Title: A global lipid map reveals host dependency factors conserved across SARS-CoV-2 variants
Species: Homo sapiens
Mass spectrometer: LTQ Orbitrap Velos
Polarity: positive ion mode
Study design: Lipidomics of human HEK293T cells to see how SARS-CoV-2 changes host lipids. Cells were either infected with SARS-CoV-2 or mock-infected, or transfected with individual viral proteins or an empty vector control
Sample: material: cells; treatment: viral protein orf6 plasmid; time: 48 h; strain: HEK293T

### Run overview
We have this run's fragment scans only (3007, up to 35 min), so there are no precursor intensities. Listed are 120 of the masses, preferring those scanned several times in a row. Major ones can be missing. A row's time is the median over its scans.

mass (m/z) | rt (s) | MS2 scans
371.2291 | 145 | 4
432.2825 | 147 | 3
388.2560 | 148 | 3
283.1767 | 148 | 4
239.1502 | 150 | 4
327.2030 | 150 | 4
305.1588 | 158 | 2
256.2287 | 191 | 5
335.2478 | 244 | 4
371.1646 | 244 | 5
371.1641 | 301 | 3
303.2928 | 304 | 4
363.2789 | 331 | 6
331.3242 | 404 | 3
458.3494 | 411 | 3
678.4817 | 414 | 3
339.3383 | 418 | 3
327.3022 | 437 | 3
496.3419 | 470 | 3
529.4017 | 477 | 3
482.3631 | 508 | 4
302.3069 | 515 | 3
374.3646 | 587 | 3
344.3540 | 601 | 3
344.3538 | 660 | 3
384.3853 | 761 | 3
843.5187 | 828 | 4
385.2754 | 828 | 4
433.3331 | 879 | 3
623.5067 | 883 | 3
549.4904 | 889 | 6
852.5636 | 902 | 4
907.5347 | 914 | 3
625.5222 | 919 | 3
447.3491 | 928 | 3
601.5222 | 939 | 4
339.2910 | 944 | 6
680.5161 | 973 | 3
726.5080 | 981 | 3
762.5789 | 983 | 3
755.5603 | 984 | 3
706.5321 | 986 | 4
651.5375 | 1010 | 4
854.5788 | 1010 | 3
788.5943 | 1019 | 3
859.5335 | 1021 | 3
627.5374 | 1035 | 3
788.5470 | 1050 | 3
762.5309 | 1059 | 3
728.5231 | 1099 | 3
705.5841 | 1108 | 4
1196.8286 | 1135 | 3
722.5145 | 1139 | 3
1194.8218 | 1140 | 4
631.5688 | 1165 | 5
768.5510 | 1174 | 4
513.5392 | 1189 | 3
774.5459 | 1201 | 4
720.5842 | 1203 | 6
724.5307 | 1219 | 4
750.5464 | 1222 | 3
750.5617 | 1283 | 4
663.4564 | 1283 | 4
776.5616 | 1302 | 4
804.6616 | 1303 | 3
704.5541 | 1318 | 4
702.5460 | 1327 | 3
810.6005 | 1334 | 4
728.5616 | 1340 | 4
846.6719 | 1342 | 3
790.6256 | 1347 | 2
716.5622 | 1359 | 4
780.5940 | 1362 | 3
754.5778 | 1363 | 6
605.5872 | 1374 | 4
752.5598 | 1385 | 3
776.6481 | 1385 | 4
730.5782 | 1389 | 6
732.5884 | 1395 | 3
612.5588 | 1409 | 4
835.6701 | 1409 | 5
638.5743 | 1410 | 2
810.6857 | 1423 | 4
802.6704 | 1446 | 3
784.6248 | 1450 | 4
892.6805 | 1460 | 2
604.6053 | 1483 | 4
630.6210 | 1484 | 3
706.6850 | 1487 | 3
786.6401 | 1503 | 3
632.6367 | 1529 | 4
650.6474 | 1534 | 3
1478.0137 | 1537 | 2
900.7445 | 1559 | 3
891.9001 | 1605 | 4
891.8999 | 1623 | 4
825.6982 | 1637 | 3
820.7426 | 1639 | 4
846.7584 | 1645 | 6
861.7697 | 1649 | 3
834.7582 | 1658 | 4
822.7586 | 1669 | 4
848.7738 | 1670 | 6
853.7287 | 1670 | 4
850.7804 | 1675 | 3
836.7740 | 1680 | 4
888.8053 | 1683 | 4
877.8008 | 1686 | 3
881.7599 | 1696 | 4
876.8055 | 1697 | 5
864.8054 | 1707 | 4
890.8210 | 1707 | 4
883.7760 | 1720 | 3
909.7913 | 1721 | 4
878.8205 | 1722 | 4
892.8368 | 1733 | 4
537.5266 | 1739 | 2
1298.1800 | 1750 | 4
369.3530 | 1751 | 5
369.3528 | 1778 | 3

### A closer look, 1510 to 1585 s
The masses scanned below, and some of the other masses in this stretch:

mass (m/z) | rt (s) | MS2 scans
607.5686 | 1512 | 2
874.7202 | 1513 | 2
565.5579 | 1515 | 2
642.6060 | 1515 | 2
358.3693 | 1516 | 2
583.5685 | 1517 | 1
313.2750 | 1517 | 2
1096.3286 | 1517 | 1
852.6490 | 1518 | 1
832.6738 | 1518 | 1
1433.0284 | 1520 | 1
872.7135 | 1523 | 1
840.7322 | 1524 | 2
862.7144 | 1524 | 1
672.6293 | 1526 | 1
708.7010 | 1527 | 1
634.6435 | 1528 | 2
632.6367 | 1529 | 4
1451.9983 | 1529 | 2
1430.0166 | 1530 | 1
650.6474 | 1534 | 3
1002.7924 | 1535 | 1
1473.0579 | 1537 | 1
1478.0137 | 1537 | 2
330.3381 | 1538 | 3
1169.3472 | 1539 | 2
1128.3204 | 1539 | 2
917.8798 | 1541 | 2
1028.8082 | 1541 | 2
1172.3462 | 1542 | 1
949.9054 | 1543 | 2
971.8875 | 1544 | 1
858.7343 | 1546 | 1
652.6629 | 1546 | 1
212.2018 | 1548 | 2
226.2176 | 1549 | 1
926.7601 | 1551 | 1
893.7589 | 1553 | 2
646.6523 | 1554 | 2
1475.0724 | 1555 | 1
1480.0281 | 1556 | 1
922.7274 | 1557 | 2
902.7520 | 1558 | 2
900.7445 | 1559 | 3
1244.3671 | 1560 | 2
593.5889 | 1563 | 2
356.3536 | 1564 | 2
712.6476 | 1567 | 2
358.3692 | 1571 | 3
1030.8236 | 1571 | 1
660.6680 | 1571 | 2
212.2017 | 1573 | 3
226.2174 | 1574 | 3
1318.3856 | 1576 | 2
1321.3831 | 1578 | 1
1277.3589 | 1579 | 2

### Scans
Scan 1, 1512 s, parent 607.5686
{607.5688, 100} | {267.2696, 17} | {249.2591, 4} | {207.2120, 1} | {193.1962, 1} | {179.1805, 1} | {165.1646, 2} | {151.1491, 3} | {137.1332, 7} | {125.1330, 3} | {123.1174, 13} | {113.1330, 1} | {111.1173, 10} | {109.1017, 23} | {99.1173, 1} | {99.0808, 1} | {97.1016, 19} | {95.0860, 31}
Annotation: Composition C39H75O4+; not identified further.
Fragment ions: m/z 607.5688 C39H75O4+ precursor; m/z 267.2696 C18H35O+; m/z 249.2591 C18H33+; m/z 193.1962 C14H25+; m/z 165.1646 C12H21+; m/z 151.1491 C11H19+; m/z 137.1332 C10H17+; m/z 125.1330 C9H17+; m/z 123.1174 C9H15+; m/z 111.1173 C8H15+; m/z 109.1017 C8H13+; m/z 97.1016 C7H13+; m/z 95.0860 C7H11+

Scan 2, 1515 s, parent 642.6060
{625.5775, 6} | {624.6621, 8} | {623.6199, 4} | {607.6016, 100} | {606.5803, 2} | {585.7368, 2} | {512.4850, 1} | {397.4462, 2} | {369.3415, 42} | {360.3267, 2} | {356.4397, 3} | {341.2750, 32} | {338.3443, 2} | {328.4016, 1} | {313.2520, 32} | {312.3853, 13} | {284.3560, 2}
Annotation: Best ion formula, uncertain: C39H80NO5+. Some main peaks are unassigned, so the spectrum may be mixed.

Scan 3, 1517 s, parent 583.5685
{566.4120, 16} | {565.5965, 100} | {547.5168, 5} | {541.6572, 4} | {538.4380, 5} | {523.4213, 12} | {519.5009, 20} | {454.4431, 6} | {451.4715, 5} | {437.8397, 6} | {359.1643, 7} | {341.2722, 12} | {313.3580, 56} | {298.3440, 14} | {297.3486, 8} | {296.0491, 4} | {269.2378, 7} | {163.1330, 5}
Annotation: Composition C37H75O4+; not identified further. This scan alone may not settle the call. Some main peaks are unassigned, so the spectrum may be mixed.

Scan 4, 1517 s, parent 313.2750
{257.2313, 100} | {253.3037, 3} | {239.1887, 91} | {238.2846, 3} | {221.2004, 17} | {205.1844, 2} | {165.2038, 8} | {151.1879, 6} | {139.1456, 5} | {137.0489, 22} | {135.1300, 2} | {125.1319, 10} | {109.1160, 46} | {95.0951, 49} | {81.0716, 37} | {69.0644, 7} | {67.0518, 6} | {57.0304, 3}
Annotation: Best ion formula, uncertain: C19H37O3+. This scan alone may not settle the call. Some main peaks are unassigned, so the spectrum may be mixed.

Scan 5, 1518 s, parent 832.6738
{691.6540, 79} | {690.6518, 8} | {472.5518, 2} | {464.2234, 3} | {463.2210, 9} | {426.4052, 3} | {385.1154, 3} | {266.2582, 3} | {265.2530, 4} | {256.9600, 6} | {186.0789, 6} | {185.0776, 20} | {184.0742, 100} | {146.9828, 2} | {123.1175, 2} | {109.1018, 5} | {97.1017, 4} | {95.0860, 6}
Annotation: Best ion formula, uncertain: C47H93NO8P+. What was isolated is the M+2 isotope of that ion.

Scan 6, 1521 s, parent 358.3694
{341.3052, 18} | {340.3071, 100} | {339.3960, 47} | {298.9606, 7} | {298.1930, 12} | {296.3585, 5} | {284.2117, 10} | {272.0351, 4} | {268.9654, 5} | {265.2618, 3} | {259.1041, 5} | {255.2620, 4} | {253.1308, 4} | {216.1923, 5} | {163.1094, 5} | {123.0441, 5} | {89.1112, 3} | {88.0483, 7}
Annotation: Composition C22H48NO2+; not identified further. This scan alone may not settle the call.

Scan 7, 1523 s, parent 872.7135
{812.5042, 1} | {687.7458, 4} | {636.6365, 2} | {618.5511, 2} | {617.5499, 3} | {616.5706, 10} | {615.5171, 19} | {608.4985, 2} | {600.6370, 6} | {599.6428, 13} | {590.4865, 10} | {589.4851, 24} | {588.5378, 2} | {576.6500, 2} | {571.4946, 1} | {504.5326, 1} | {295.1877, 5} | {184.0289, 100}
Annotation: Likely formula C50H98NO8P ([M+H]+, ion C50H99NO8P+). This scan alone may not settle the call.
Fragment ions: m/z 616.5706 C40H74NO3+; m/z 184.0289 C8H9O3P+•

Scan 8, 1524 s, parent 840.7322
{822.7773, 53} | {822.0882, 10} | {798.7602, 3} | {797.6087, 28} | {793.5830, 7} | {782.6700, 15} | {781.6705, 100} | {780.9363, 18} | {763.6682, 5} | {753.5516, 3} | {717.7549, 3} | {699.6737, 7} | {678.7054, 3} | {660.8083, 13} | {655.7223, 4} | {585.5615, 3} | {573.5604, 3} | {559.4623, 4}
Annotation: Best ion formula, uncertain: C50H98NO8+. Some main peaks are unassigned, so the spectrum may be mixed.

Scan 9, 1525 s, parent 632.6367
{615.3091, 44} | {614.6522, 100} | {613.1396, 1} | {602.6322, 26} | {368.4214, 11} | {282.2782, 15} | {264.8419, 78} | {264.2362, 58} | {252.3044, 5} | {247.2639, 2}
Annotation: Composition C42H82NO2+; not identified further. This scan alone may not settle the call. Some main peaks are unassigned, so the spectrum may be mixed.

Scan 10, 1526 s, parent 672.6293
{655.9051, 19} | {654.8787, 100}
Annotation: Composition C42H83NNaO3+; not identified further. Another ion of the same compound would help confirm this.

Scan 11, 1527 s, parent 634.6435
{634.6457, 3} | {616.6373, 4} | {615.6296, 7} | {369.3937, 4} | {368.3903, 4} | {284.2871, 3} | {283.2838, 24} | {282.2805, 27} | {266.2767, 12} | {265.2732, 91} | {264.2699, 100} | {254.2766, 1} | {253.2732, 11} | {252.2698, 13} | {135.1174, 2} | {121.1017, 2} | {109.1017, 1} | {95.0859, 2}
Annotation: Reads as inorganic or metal-containing ion. This scan alone may not settle the call.

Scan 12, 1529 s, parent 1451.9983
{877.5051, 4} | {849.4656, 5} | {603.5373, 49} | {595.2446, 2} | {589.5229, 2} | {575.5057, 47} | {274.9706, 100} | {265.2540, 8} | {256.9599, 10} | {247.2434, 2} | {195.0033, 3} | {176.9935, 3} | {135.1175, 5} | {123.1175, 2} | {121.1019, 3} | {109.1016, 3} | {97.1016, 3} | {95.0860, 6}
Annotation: Likely formula C79H146O17P2 ([M+Na]+, ion C79H146NaO17P2+). Likely class: Glycerophospholipids.
Fragment ions: m/z 274.9706 C3H10NaO9P2+; m/z 265.2540 C18H33O+; m/z 256.9599 C3H8NaO8P2+; m/z 135.1175 C10H15+; m/z 95.0860 C7H11+

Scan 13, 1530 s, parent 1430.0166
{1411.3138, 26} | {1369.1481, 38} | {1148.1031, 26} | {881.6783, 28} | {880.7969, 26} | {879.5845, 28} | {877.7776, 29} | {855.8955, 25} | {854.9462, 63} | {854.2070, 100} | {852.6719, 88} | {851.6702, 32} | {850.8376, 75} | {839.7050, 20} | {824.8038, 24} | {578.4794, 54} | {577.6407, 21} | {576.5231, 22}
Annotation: Elutes with scan 12, and the two masses fit one molecule, C79H146O17P2, as [M+Na]+ there and [M+H]+ here. That would make the ion C79H147O17P2+.

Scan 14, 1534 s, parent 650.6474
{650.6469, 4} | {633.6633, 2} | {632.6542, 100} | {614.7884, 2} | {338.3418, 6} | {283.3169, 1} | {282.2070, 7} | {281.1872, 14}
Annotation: Best ion formula, uncertain: C42H84NO3+. Another ion of the same compound would help confirm this. Some main peaks are unassigned, so the spectrum may be mixed.

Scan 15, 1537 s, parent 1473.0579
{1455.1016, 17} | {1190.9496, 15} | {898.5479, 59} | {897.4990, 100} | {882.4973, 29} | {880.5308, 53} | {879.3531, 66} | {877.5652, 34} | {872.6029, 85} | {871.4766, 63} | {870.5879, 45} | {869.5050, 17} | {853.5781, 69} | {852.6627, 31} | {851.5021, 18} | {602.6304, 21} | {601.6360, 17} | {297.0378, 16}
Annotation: Best ion formula, uncertain: C81H152NO17P2+. Some main peaks are unassigned, so the spectrum may be mixed.

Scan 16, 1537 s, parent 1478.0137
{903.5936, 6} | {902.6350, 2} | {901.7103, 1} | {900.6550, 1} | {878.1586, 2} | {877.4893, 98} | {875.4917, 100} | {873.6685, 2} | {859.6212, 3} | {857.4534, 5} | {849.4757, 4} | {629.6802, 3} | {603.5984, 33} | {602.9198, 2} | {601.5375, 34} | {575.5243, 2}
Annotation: Best ion formula, uncertain: C81H148NaO17P2+. This scan alone may not settle the call. Some main peaks are unassigned, so the spectrum may be mixed.

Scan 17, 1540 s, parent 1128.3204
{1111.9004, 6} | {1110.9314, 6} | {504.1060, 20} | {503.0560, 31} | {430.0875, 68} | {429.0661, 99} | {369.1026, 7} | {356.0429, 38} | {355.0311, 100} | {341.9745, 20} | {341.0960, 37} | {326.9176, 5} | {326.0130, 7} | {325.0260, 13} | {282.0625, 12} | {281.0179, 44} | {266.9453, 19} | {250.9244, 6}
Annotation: Reads as siloxane background ion. This scan alone may not settle the call.

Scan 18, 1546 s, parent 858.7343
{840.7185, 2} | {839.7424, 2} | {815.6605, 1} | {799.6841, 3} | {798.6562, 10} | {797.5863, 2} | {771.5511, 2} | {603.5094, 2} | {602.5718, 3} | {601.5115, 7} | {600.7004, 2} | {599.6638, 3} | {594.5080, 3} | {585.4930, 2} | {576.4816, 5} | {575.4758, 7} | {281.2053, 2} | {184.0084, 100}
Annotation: Best ion formula, uncertain: C50H101NO7P+. This scan alone may not settle the call.

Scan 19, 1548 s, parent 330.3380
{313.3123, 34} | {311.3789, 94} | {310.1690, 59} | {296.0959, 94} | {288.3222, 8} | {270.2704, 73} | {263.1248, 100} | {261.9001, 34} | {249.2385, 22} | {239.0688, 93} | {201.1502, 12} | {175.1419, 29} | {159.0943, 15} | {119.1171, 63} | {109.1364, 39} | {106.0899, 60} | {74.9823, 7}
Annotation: Best ion formula, uncertain: C20H44NO2+. Some main peaks are unassigned, so the spectrum may be mixed.

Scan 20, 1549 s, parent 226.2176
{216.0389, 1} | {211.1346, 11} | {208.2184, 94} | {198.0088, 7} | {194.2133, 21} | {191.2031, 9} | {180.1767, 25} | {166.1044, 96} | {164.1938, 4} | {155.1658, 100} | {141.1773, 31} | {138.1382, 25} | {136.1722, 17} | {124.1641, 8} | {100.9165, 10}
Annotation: Best ion formula, uncertain: C14H28NO+. This scan alone may not settle the call. Some main peaks are unassigned, so the spectrum may be mixed.

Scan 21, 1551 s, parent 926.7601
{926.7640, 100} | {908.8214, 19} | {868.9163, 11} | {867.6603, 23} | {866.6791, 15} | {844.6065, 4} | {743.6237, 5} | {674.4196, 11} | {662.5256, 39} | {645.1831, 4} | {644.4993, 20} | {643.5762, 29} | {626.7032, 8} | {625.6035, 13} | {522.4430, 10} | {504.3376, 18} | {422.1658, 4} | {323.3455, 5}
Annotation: Best ion formula, uncertain: C54H105NO8P+. Another ion of the same compound would help confirm this.

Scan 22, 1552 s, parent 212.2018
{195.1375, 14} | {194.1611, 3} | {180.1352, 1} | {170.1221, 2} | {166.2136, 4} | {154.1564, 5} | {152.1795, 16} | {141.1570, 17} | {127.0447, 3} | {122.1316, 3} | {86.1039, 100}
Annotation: Best ion formula, uncertain: C13H26NO+. Some main peaks are unassigned, so the spectrum may be mixed.

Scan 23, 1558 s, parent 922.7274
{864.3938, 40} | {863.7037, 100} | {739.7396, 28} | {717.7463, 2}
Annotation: Best ion formula, uncertain: C52H102NNaO8P+. Another ion of the same compound would help confirm this.

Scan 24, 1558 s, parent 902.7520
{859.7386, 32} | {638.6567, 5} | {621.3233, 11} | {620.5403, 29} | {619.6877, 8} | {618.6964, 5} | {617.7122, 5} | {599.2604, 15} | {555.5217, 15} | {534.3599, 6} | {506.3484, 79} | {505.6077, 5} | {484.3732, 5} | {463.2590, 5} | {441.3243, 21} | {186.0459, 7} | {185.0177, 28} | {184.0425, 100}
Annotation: Best ion formula, uncertain: C52H103NO8P+. What was isolated is the M+2 isotope of that ion.

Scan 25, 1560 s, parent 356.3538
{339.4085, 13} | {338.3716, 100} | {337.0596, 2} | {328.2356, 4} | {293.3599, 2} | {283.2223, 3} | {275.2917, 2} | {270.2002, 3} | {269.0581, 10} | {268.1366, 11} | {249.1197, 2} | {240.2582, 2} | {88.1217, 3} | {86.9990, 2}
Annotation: Composition C22H46NO2+; not identified further. Some main peaks are unassigned, so the spectrum may be mixed.

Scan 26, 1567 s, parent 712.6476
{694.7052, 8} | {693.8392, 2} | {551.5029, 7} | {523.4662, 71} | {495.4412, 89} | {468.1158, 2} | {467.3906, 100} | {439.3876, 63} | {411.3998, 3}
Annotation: Composition C43H86NO6+; not identified further. Some main peaks are unassigned, so the spectrum may be mixed.

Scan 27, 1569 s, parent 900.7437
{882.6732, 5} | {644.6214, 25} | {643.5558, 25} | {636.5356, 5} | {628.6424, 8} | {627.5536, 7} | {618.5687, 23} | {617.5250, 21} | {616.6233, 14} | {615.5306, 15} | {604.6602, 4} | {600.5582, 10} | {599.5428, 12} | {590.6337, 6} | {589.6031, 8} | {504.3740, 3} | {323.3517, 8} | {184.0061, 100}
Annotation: Composition C52H103NO8P+; not identified further. This scan alone may not settle the call.

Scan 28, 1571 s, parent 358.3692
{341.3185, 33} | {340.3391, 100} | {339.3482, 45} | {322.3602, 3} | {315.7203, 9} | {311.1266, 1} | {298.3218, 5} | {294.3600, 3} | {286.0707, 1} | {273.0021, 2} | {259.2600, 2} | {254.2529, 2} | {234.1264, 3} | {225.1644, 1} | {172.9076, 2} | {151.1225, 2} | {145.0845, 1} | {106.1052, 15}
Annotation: Composition C22H48NO2+; not identified further. This scan alone may not settle the call.

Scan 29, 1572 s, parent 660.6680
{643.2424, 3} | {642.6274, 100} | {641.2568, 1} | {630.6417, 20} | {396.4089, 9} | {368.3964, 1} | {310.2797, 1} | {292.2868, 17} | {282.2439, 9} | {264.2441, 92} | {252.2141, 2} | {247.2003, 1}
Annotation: Composition C44H86NO2+; not identified further. This scan alone may not settle the call.

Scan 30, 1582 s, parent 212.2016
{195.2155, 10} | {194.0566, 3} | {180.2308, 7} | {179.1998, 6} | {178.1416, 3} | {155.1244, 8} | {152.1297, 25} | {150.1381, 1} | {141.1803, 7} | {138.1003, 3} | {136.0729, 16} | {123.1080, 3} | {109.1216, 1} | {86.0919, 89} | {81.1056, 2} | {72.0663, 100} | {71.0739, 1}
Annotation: Best ion formula, uncertain: C13H26NO+. This scan alone may not settle the call. Some main peaks are unassigned, so the spectrum may be mixed.

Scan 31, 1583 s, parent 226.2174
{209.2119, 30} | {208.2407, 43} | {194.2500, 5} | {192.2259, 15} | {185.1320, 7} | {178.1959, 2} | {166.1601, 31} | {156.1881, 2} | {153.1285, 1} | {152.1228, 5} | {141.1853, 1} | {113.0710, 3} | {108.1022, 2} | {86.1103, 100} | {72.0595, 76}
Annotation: Best ion formula, uncertain: C14H28NO+.

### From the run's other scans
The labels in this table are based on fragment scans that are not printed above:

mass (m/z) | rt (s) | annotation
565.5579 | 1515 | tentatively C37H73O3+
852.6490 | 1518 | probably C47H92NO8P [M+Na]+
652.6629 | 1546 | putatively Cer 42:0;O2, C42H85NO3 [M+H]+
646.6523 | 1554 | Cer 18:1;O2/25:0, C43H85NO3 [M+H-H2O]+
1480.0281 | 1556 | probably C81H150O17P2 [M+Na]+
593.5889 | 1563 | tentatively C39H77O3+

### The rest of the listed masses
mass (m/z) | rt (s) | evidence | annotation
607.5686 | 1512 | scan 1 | C39H75O4+
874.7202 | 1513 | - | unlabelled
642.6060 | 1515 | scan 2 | tentatively C39H80NO5+ (the spectrum may be mixed)
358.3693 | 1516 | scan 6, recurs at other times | probably C22H48NO2+ (perhaps background, or a peak's tail)
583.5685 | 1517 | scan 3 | probably C37H75O4+ (the spectrum may be mixed)
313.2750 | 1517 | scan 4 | tentatively C19H37O3+ (the spectrum may be mixed)
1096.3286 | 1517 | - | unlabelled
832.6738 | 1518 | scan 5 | perhaps an isotope peak of C47H93NO8P+
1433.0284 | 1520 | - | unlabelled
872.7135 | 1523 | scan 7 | probably C50H98NO8P [M+H]+
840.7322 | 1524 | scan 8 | tentatively C50H98NO8+ (the spectrum may be mixed)
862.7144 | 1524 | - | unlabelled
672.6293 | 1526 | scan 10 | probably C42H83NNaO3+
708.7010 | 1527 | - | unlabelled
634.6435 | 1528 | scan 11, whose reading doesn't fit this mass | unlabelled
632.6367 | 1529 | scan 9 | probably C42H82NO2+ (the spectrum may be mixed)
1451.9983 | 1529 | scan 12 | probably C79H146O17P2 [M+Na]+
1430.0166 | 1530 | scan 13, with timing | probably [M+H]+ of the molecule that gives 1451.9983 (C79H146O17P2)
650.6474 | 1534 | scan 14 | tentatively C42H84NO3+ (the spectrum may be mixed)
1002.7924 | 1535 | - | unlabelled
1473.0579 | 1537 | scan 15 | tentatively C81H152NO17P2+ (the spectrum may be mixed)
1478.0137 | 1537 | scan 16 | tentatively C81H148NaO17P2+ (the spectrum may be mixed)
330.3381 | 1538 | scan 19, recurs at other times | tentatively C20H44NO2+ (the spectrum may be mixed) (perhaps background, or a peak's tail)
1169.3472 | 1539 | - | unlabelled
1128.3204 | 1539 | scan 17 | probably a siloxane background ion
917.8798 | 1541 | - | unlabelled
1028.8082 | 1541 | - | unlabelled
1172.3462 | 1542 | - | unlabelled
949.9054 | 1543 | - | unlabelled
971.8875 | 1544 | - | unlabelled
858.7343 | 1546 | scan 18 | tentatively C50H101NO7P+
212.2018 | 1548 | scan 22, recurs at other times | tentatively C13H26NO+ (the spectrum may be mixed) (perhaps background, or a peak's tail)
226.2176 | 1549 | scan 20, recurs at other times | tentatively C14H28NO+ (the spectrum may be mixed) (perhaps background, or a peak's tail)
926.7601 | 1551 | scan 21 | tentatively C54H105NO8P+
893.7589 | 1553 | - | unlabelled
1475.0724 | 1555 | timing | probably [M+NH4]+ of the molecule that gives 1480.0281 (C81H150O17P2)
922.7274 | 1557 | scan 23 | tentatively C52H102NNaO8P+
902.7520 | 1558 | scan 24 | perhaps an isotope peak of C52H103NO8P+
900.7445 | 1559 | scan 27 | probably C52H103NO8P+
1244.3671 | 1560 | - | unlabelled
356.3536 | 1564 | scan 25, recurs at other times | probably C22H46NO2+ (the spectrum may be mixed) (perhaps background, or a peak's tail)
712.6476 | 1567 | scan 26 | probably C43H86NO6+ (the spectrum may be mixed)
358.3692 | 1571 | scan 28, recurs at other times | probably C22H48NO2+ (perhaps background, or a peak's tail)
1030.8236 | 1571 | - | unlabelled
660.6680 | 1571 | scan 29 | probably C44H86NO2+
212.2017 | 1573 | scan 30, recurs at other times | tentatively C13H26NO+ (the spectrum may be mixed) (perhaps background, or a peak's tail)
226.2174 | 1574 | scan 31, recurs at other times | tentatively C14H28NO+ (perhaps background, or a peak's tail)
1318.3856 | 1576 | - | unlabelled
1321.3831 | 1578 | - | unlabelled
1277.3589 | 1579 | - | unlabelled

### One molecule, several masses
- At 1529 s, 2 masses probably come from one molecule, C79H146O17P2: 1451.9983 [M+Na]+ and 1430.0166 [M+H]+.
- At 1556 s, 2 masses probably come from one molecule, C81H150O17P2: 1480.0281 [M+Na]+ and 1475.0724 [M+NH4]+.